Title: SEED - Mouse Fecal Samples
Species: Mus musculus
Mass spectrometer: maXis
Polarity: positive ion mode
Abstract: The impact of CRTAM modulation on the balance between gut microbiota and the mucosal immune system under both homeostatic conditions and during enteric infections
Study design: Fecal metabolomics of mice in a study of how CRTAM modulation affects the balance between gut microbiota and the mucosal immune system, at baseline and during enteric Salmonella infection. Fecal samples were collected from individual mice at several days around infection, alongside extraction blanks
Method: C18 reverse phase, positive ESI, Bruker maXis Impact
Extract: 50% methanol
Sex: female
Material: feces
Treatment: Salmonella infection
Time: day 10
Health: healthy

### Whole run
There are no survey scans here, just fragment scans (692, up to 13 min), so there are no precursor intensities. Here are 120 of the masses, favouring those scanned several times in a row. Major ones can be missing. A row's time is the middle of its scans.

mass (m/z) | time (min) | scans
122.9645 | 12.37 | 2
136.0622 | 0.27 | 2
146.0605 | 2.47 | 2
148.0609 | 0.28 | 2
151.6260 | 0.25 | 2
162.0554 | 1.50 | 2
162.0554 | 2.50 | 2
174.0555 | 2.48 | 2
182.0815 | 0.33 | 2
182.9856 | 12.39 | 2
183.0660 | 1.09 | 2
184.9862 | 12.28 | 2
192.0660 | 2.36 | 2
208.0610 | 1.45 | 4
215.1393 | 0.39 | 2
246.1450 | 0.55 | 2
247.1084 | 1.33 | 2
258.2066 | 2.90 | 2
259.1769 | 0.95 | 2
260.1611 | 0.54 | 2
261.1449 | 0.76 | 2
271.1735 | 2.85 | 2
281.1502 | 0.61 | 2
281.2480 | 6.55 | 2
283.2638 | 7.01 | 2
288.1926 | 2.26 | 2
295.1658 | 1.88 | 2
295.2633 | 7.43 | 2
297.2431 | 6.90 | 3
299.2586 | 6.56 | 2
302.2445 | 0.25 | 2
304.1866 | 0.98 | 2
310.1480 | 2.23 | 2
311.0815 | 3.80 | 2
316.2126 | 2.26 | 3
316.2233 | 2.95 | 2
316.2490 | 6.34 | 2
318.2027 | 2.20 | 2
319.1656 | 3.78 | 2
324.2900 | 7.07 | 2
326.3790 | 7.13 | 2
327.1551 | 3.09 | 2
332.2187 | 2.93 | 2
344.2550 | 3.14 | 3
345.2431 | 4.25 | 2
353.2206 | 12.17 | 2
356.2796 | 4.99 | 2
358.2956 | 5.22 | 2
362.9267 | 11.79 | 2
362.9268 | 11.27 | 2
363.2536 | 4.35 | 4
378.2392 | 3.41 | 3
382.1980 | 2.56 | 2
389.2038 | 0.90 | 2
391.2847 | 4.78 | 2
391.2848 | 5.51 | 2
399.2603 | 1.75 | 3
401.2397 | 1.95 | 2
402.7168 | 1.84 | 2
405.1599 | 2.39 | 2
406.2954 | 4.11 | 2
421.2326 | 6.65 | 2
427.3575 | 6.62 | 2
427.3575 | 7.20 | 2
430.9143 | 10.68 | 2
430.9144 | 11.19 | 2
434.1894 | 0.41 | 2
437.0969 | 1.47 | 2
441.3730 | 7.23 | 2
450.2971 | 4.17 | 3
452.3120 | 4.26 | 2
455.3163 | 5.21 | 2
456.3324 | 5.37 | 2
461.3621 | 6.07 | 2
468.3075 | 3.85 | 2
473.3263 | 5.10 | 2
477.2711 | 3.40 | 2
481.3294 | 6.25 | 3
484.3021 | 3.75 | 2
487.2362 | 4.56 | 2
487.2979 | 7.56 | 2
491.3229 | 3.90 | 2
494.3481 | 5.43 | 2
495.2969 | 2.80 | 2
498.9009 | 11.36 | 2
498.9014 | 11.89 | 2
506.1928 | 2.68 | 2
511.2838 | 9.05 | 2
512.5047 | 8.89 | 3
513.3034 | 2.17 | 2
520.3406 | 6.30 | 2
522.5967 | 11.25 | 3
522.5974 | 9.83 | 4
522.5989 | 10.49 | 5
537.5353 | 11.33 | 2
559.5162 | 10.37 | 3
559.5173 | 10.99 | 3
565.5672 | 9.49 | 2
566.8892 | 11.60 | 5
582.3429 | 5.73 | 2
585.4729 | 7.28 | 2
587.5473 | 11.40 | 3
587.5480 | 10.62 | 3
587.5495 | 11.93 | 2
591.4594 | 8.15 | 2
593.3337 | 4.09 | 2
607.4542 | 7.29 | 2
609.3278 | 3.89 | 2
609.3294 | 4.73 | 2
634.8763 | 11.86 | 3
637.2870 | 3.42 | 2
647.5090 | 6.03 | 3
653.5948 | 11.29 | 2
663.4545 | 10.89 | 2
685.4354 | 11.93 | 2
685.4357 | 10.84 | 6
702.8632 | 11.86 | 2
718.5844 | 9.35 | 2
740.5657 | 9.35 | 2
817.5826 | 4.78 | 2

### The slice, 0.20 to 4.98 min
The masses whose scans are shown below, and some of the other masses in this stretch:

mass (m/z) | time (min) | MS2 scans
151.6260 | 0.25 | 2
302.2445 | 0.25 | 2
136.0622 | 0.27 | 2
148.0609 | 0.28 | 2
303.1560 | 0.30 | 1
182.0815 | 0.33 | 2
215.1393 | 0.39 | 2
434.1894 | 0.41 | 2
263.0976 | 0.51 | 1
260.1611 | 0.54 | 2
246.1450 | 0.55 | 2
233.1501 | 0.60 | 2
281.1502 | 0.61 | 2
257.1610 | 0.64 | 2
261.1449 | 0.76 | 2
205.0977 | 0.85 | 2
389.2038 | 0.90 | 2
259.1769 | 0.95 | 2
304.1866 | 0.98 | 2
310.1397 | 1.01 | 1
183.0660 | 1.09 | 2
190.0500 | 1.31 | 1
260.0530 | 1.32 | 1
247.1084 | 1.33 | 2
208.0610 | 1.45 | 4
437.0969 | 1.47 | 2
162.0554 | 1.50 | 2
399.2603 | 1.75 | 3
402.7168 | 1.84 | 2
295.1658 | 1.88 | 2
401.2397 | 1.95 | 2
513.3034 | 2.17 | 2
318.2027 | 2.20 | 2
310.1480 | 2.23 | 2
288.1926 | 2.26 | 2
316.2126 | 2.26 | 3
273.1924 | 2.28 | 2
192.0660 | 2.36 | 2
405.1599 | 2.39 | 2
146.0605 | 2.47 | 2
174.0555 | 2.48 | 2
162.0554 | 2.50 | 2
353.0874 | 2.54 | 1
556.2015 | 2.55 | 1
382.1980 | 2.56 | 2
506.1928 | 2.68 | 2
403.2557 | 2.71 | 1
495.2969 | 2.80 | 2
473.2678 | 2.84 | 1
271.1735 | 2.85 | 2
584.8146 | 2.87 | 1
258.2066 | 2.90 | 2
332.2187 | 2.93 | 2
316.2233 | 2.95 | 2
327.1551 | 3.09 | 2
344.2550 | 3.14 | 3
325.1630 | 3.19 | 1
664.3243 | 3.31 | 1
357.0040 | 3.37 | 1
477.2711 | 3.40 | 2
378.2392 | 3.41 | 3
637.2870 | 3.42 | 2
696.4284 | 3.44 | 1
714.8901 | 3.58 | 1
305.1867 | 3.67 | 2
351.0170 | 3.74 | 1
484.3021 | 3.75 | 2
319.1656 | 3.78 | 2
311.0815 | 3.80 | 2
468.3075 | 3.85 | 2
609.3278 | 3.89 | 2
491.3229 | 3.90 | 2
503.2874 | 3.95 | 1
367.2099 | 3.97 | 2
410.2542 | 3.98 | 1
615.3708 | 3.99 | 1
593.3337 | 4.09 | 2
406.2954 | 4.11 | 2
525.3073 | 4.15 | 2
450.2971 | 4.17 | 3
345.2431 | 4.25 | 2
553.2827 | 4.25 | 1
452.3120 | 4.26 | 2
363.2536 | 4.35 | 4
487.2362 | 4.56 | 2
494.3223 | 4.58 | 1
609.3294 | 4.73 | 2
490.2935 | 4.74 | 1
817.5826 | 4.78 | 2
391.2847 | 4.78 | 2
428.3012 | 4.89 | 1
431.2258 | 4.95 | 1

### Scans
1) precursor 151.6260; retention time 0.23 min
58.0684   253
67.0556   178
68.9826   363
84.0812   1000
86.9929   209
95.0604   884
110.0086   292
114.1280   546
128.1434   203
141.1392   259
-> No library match. No formula scored well.

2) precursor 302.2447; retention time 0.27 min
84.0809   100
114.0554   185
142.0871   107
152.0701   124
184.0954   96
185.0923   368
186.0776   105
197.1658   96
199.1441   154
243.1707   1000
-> Ion formula probably C15H32N3O3+. A better scan would help confirm this.
Fragment ions: 84.0809: C5H10N+; 114.0554: C5H8NO2+; 142.0871: C7H12NO2+; 152.0701: C8H10NO2+; 197.1658: C11H21N2O+; 199.1441: C10H19N2O2+; 243.1707: C12H23N2O3+ (loss of C3H9N)

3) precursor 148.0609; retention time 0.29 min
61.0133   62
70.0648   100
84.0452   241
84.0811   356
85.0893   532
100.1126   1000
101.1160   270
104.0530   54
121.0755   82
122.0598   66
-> The ion is C5H10NO4+. Much of the strong signal is not assigned to this ion.

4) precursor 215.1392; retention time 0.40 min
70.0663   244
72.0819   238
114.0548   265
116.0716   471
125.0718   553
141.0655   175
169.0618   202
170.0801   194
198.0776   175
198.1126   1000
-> C10H19N2O3+; most likely C10H18N2O3 as [M+H]+. No structure assigned.
Fragment ions: 70.0663: C4H8N+; 72.0819: C4H10N+; 114.0548: C5H8NO2+; 116.0716: C5H10NO2+ (loss of C5H9NO); 125.0718: C6H9N2O+ (loss of C4H10O2); 141.0655: C6H9N2O2+ (loss of C4H10O); 198.1126: C10H16NO3+ (loss of NH3)

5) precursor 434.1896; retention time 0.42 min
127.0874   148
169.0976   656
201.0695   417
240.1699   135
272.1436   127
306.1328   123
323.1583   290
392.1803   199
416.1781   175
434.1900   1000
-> C17H32N5O4S2+; most likely C17H31N5O4S2 as [M+H]+. No structure assigned.
Fragment ions: 127.0874: C6H11N2O+; 169.0976: C8H13N2O2+; 201.0695: C8H13N2O2S+; 272.1436: C12H22N3O2S+; 323.1583: C12H27N4O2S2+; 392.1803: C15H30N5O3S2+ (loss of C2H2O); 434.1900: C17H32N5O4S2+ precursor

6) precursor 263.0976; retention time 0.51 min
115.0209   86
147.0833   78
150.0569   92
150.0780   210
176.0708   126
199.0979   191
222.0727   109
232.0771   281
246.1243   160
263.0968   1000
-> Ion formula probably C12H15N4OS+. A better scan would help confirm this.

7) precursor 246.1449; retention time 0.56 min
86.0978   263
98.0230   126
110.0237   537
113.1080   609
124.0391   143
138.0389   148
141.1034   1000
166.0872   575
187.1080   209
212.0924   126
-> [M+H]+ of C10H19N3O4; a weak lead is Asn-Leu, CC(C)CC(NC(=O)C(N)CC(N)=O)C(=O)O or something close to it.
Fragment ions: 110.0237: C5H4NO2+; 113.1080: C6H13N2+; 124.0391: C6H6NO2+; 141.1034: C7H13N2O+; 166.0872: C9H12NO2+; 187.1080: C8H15N2O3+ (loss of C2H5NO)

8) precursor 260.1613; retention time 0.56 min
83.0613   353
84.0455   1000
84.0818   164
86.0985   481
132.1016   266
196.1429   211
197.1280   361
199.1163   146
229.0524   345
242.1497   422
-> C11H22N3O4+; most likely C11H21N3O4 as [M+H]+. No structure assigned.

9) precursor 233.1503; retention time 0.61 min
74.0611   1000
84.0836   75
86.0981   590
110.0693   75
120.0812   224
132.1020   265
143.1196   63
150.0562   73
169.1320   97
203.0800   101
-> C10H21N2O4+; most likely C10H20N2O4 as [M+H]+. No structure assigned. Class: Carboxylic acids and derivatives. A better scan would help confirm this.
Ranked candidates for C10H20N2O4 [M+H]+: Thr-Ile, CCC(C)C(NC(=O)C(N)C(C)O)C(=O)O: 17%; Threonylleucine, CC(C)CC(NC(=O)C(N)C(C)O)C(=O)O: 5%; other: 78%
Fragment ions: 74.0611: C3H8NO+; 120.0812: C8H10N+; 132.1020: C6H14NO2+

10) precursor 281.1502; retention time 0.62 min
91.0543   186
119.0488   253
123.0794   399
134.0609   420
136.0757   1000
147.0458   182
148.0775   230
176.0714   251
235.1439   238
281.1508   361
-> C14H21N2O4+; most likely C14H20N2O4 as [M+H]+. No structure assigned. Class: Carboxylic acids and derivatives.
Fragment ions: 91.0543: C7H7+; 119.0488: C8H7O+; 134.0609: C8H8NO+; 136.0757: C8H10NO+; 176.0714: C10H10NO2+; 235.1439: C13H19N2O2+ (loss of CH2O2); 281.1508: C14H21N2O4+ precursor

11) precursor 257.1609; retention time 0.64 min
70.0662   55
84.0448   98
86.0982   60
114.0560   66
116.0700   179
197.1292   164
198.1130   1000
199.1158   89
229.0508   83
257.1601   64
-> C11H21N4O3+; most likely C11H20N4O3 as [M+H]+. No structure assigned.
Ranked candidates for C11H20N4O3 [M+H]+: NC(N)=NCCCCC(=O)N1CCCC1C(=O)O (in silico): 17%; other: 83%
Fragment ions: 70.0662: C4H8N+; 84.0448: C4H6NO+; 114.0560: C5H8NO2+; 197.1292: C10H17N2O2+ (loss of CH4N2O); 198.1130: C10H16NO3+ (loss of CH5N3); 257.1601: C11H21N4O3+ precursor

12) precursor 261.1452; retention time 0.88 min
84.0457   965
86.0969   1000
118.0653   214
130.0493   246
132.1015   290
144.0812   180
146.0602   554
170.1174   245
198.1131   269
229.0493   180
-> [M+H]+ of C11H20N2O5; a weak lead is gamma-Glutamylleucine, CC(C)CC(NC(=O)CCC(N)C(=O)O)C(=O)O or something close to it.
Ranked candidates for C11H20N2O5 [M+H]+: gamma-Glutamylleucine, CC(C)CC(NC(=O)CCC(N)C(=O)O)C(=O)O: 10%; gamma-Glu-Ile, CCC(C)C(NC(=O)CCC(N)C(=O)O)C(=O)O: 6%; other: 84%
Fragment ions: 86.0969: C5H12N+; 118.0653: C8H8N+; 132.1015: C6H14NO2+; 144.0812: C10H10N+; 146.0602: C9H8NO+; 170.1174: C9H16NO2+ (loss of C2H5NO3); 198.1131: C10H16NO3+ (loss of CH5NO2)

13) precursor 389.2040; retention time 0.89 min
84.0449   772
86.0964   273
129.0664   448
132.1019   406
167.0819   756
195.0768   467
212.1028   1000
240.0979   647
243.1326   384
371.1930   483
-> [M+H]+ of C16H28N4O7; a weak lead is Glu-Gln-Leu, CC(C)CC(NC(=O)C(CCC(N)=O)NC(=O)C(N)CCC(=O)O)C(=O)O or something close to it.
Ranked candidates for C16H28N4O7 [M+H]+: Glu-Gln-Leu, CC(C)CC(NC(=O)C(CCC(N)=O)NC(=O)C(N)CCC(=O)O)C(=O)O: 19%; Gln-Glu-Ile, CCC(C)C(NC(=O)C(CCC(=O)O)NC(=O)C(N)CCC(N)=O)C(=O)O: 6%; Gln-Glu-Leu, CC(C)CC(NC(=O)C(CCC(=O)O)NC(=O)C(N)CCC(N)=O)C(=O)O: 5%; Glu-Gln-Ile, CCC(C)C(NC(=O)C(CCC(N)=O)NC(=O)C(N)CCC(=O)O)C(=O)O: 4%; other: 66%
Fragment ions: 84.0449: C4H6NO+; 86.0964: C5H12N+; 129.0664: C5H9N2O2+; 132.1019: C6H14NO2+; 167.0819: C8H11N2O2+; 195.0768: C9H11N2O3+; 212.1028: C9H14N3O3+; 240.0979: C10H14N3O4+; 371.1930: C16H27N4O6+ (loss of H2O)

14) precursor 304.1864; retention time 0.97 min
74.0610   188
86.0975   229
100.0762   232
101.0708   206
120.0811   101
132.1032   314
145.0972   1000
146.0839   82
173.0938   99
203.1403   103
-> C13H26N3O5+; most likely C13H25N3O5 as [M+H]+. No structure assigned.
Ranked candidates for C13H25N3O5 [M+H]+: Thr-Ala-Leu, CC(C)CC(NC(=O)C(C)NC(=O)C(N)C(C)O)C(=O)O: 10%; Thr-Ala-Ile, CCC(C)C(NC(=O)C(C)NC(=O)C(N)C(C)O)C(=O)O: 10%; other: 80%
Fragment ions: 74.0610: C3H8NO+; 86.0975: C5H12N+; 100.0762: C5H10NO+; 101.0708: C4H9N2O+; 120.0811: C8H10N+; 132.1032: C6H14NO2+; 145.0972: C6H13N2O2+; 203.1403: C9H19N2O3+

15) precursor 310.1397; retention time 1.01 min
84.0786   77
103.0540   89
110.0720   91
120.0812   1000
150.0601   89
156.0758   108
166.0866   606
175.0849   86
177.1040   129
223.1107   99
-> [M+H]+ of C14H19N3O5; a weak lead is Ser-Gly-Phe, NC(CO)C(=O)NCC(=O)NC(Cc1ccccc1)C(=O)O or something close to it.
Fragment ions: 103.0540: C8H7+; 110.0720: C5H8N3+; 120.0812: C8H10N+; 166.0866: C9H12NO2+

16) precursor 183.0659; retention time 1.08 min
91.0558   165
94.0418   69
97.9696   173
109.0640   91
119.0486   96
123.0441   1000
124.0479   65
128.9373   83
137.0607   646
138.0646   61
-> Ion formula probably C9H11O4+. Another ion of the same compound would help confirm this.
Fragment ions: 119.0486: C8H7O+ (loss of CH2O2 + H2O); 123.0441: C7H7O2+ (loss of C2H4O2); 137.0607: C8H9O2+ (loss of CH2O2)

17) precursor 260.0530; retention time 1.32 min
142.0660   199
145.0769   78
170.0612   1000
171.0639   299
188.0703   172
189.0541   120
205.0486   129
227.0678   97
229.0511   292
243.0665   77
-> C11H11NNaO5+; most likely C11H11NO5 as [M+Na]+. No structure assigned. Another ion of the same compound would help confirm this.
Fragment ions: 142.0660: C10H8N+; 205.0486: C9H10NaO4+ (loss of C2HNO)

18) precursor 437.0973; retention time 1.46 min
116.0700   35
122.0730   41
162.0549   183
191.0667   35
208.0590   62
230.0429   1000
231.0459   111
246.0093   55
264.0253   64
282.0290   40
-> Ion formula probably C20H18N2NaO8+.
Fragment ions: 162.0549: C9H8NO2+; 208.0590: C8H11NNaO4+; 230.0429: C10H9NNaO4+

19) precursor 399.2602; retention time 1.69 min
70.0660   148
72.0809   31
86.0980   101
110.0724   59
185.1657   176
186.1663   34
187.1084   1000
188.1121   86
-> C19H35N4O5+; most likely C19H34N4O5 as [M+H]+. No structure assigned.
Ranked candidates for C19H34N4O5 [M+H]+: CCC(C)C(NC(=O)C(N)C(C)C)C(=O)N1CCCC1C(=O)NC(C)C(=O)O (in silico): 7%; CC(C)CC(N)C(=O)NC(C(=O)N1CCCC1C(=O)NC(C)C(=O)O)C(C)C (in silico): 5%; CCC(C)C(N)C(=O)NC(C(=O)N1CCCC1C(=O)NC(C)C(=O)O)C(C)C (in silico): 3%; CC(C)CC(NC(=O)C(N)C(C)C)C(=O)N1CCCC1C(=O)NC(C)C(=O)O (in silico): 3%; other: 82%
Fragment ions: 70.0660: C4H8N+; 110.0724: C5H8N3+; 185.1657: C10H21N2O+; 187.1084: C8H15N2O3+

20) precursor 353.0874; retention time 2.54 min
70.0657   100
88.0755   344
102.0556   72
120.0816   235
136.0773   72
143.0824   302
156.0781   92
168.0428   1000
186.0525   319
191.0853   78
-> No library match. No formula scored well. Fragments with one fitting formula: 143.0824 C6H11N2O2+, 120.0816 C8H10N+, 102.0556 C4H8NO2+, 88.0755 C4H10NO+, 70.0657 C4H8N+. Possible markers: 120.0816 (phenylalanine immonium).

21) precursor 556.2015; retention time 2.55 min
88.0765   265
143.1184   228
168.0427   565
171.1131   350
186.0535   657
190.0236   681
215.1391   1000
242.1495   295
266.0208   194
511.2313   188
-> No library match. No formula scored well. Fragments with one fitting formula: 171.1131 C8H15N2O2+, 143.1184 C7H15N2O+, 88.0765 C4H10NO+.

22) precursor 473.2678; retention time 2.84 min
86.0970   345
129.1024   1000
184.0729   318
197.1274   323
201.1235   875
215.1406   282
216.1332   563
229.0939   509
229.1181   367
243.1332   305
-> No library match. No formula scored well. Fragments with one fitting formula: 129.1024 C6H13N2O+, 86.0970 C5H12N+.

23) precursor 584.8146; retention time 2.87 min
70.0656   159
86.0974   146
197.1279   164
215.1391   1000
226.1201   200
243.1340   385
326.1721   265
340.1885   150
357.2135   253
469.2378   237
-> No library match. No formula scored well. Fragments with one fitting formula: 70.0656 C4H8N+. Possible markers: 70.0656 (proline immonium).

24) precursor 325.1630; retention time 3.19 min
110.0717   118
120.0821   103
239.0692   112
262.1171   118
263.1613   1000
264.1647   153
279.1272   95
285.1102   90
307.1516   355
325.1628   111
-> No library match. No formula scored well. Fragments with one fitting formula: 110.0717 C5H8N3+.

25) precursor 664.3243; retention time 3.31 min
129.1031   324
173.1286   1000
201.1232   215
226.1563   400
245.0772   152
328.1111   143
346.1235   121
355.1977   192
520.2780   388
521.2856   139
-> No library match. No formula scored well. Fragments with one fitting formula: 129.1031 C6H13N2O+.

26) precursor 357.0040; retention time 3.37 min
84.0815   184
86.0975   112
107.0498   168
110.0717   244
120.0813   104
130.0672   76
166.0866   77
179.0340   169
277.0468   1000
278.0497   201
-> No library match. No formula scored well. Precursor loses SO3 to 277.0468. Fragments with one fitting formula: 120.0813 C8H10N+, 110.0717 C5H8N3+, 107.0498 C7H7O+, 84.0815 C5H10N+. Possible markers: 110.0717 (histidine immonium), 84.0815 (lysine or pipecolate immonium).

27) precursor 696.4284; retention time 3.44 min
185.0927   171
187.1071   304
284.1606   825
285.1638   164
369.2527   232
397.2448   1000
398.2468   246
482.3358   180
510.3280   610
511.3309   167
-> C33H58N7O9+; most likely C33H57N7O9 as [M+H]+. No structure assigned.
Fragment ions: 185.0927: C8H13N2O3+; 284.1606: C13H22N3O4+

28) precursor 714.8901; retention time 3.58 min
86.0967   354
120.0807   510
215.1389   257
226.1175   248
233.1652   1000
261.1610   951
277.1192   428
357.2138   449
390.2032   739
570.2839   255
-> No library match. No formula scored well. Fragments with one fitting formula: 120.0807 C8H10N+, 86.0967 C5H12N+. Possible markers: 120.0807 (phenylalanine immonium), 86.0967 (leucine or isoleucine immonium).

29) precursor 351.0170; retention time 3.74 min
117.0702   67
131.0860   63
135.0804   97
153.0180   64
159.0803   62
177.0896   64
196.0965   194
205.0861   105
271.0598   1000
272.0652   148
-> Ion formula probably C15H11O8S+.

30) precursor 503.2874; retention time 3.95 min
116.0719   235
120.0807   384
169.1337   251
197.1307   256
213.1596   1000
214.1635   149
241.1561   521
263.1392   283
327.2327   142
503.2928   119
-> Ion formula probably C26H39N4O6+.
Fragment ions: 116.0719: C5H10NO2+; 120.0807: C8H10N+; 169.1337: C9H17N2O+; 213.1596: C11H21N2O2+; 241.1561: C12H21N2O3+; 263.1392: C14H19N2O3+; 327.2327: C22H31O2+; 503.2928: C26H39N4O6+ precursor

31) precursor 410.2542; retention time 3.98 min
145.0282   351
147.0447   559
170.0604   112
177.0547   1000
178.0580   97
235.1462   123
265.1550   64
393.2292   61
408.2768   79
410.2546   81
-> Ion formula probably C22H36NO6+.
Ranked candidates for C22H32O6 [M+NH4]+: COc1cc(C=CC(=O)OCCCCCCCCCCCC(=O)O)ccc1O (in silico): 15%; other: 85%
Fragment ions: 145.0282: C9H5O2+; 147.0447: C9H7O2+; 170.0604: C11H8NO+; 177.0547: C10H9O3+; 393.2292: C22H33O6+ (loss of NH3); 410.2546: C22H36NO6+ precursor

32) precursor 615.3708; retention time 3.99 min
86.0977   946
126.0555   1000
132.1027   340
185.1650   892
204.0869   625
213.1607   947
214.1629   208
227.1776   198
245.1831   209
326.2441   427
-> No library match. No formula scored well. Fragments with one fitting formula: 132.1027 C6H14NO2+, 126.0555 C6H8NO2+.

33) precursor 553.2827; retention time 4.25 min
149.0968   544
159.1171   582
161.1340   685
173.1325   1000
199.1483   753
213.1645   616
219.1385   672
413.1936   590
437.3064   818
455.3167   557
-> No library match. No formula scored well. Fragments with one fitting formula: 173.1325 C13H17+, 159.1171 C12H15+, 149.0968 C10H13O+.

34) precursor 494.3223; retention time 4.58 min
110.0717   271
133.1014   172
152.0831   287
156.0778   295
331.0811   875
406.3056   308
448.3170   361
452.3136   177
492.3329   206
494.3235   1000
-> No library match. No formula scored well. Precursor loses C2H2O to 452.3136, CH2O2 to 448.3170. Fragments with one fitting formula: 133.1014 C10H13+, 110.0717 C5H8N3+. Possible markers: 110.0717 (histidine immonium).

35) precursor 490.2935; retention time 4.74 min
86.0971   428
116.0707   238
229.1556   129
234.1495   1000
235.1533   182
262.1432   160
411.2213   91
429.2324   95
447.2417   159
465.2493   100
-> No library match. No formula scored well. Fragments with one fitting formula: 116.0707 C5H10NO2+, 86.0971 C5H12N+. Possible markers: 86.0971 (leucine or isoleucine immonium).

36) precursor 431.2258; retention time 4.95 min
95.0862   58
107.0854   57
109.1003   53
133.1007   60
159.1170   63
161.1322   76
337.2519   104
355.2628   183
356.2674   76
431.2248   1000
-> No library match. No formula scored well. Fragments with one fitting formula: 159.1170 C12H15+, 107.0854 C8H11+, 95.0862 C7H11+.

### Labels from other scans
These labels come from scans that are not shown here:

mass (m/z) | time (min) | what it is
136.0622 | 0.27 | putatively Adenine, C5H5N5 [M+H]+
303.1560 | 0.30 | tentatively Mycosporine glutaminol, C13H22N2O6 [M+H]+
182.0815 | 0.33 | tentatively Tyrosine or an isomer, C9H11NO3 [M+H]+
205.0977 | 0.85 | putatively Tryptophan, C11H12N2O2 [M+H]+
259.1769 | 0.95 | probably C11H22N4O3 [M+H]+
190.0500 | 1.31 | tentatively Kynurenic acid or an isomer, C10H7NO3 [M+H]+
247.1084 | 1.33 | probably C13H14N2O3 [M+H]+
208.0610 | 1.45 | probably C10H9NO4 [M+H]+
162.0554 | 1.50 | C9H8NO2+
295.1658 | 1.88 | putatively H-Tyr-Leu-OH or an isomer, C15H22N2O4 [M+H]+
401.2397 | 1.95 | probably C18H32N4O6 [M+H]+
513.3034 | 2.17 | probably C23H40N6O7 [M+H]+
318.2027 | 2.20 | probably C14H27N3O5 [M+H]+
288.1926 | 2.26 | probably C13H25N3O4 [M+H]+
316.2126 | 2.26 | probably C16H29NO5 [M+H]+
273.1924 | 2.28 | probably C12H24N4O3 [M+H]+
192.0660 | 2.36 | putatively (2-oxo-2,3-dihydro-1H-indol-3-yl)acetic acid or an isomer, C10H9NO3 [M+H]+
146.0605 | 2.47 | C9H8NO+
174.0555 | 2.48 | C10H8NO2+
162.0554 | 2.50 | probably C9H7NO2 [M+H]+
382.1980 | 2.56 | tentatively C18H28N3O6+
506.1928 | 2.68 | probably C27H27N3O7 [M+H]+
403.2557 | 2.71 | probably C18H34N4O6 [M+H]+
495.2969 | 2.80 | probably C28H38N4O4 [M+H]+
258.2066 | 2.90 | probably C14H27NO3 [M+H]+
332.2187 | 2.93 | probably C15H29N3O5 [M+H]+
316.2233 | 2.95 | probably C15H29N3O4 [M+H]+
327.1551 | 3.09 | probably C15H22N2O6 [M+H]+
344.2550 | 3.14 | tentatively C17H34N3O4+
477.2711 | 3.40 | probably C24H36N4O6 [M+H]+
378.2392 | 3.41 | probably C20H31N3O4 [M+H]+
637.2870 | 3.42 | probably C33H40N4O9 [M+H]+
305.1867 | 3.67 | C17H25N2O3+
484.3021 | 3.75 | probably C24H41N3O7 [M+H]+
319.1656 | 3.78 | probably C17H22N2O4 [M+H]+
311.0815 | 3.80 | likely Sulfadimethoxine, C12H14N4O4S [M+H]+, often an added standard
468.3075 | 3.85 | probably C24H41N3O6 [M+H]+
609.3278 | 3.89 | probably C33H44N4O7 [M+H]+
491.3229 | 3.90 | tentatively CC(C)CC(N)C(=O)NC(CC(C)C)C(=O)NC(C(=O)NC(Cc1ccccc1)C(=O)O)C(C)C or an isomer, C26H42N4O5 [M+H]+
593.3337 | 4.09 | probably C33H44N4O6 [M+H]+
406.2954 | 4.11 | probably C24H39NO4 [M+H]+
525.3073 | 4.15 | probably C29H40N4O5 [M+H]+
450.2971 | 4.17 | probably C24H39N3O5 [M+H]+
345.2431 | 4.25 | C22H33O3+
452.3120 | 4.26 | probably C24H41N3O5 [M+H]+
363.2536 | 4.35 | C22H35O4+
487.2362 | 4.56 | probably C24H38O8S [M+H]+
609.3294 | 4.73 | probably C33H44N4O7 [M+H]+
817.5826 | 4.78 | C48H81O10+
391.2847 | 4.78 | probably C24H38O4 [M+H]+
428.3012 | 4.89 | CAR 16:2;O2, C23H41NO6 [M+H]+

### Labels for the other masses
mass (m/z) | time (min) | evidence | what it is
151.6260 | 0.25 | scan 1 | unassigned
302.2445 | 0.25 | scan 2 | tentatively C15H32N3O3+
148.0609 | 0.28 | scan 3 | probably C5H10NO4+ (the spectrum may be mixed)
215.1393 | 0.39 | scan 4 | probably C10H18N2O3 [M+H]+
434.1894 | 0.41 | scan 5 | probably C17H31N5O4S2 [M+H]+
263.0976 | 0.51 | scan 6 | tentatively C12H15N4OS+
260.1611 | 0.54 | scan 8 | probably C11H21N3O4 [M+H]+
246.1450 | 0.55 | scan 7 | tentatively Asn-Leu or an isomer, C10H19N3O4 [M+H]+
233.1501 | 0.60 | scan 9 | probably C10H20N2O4 [M+H]+
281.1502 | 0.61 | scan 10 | probably C14H20N2O4 [M+H]+
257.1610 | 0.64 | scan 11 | probably C11H20N4O3 [M+H]+
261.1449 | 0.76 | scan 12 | tentatively gamma-Glutamylleucine or an isomer, C11H20N2O5 [M+H]+
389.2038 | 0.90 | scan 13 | tentatively Glu-Gln-Leu or an isomer, C16H28N4O7 [M+H]+
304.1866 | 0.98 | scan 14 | probably C13H25N3O5 [M+H]+
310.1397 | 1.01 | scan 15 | tentatively Ser-Gly-Phe or an isomer, C14H19N3O5 [M+H]+
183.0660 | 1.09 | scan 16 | tentatively C9H11O4+
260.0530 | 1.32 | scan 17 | probably C11H11NO5 [M+Na]+
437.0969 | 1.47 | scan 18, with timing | probably [2M+Na]+ of the molecule that gives 208.0610 (C10H9NO4)
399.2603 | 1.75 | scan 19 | probably C19H34N4O5 [M+H]+
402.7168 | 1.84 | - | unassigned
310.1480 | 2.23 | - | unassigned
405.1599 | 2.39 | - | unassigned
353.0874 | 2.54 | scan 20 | unassigned
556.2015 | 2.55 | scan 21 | unassigned
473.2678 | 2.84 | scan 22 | unassigned
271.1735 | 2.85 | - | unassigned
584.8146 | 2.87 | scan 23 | unassigned
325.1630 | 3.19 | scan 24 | unassigned
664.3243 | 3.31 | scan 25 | unassigned
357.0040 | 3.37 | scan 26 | unassigned
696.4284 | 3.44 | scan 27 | probably C33H57N7O9 [M+H]+
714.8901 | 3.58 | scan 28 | unassigned
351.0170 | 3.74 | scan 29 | tentatively C15H11O8S+
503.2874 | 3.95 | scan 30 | tentatively C26H39N4O6+
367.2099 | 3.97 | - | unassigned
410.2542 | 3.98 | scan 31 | tentatively C22H36NO6+
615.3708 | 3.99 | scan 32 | unassigned
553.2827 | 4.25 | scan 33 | unassigned
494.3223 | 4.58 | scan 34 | unassigned
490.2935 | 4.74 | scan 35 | unassigned
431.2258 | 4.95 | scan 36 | unassigned

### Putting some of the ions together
- At 1.45 min, 2 masses probably come from one molecule, C10H9NO4: 208.0610 [M+H]+ and 437.0969 [2M+Na]+.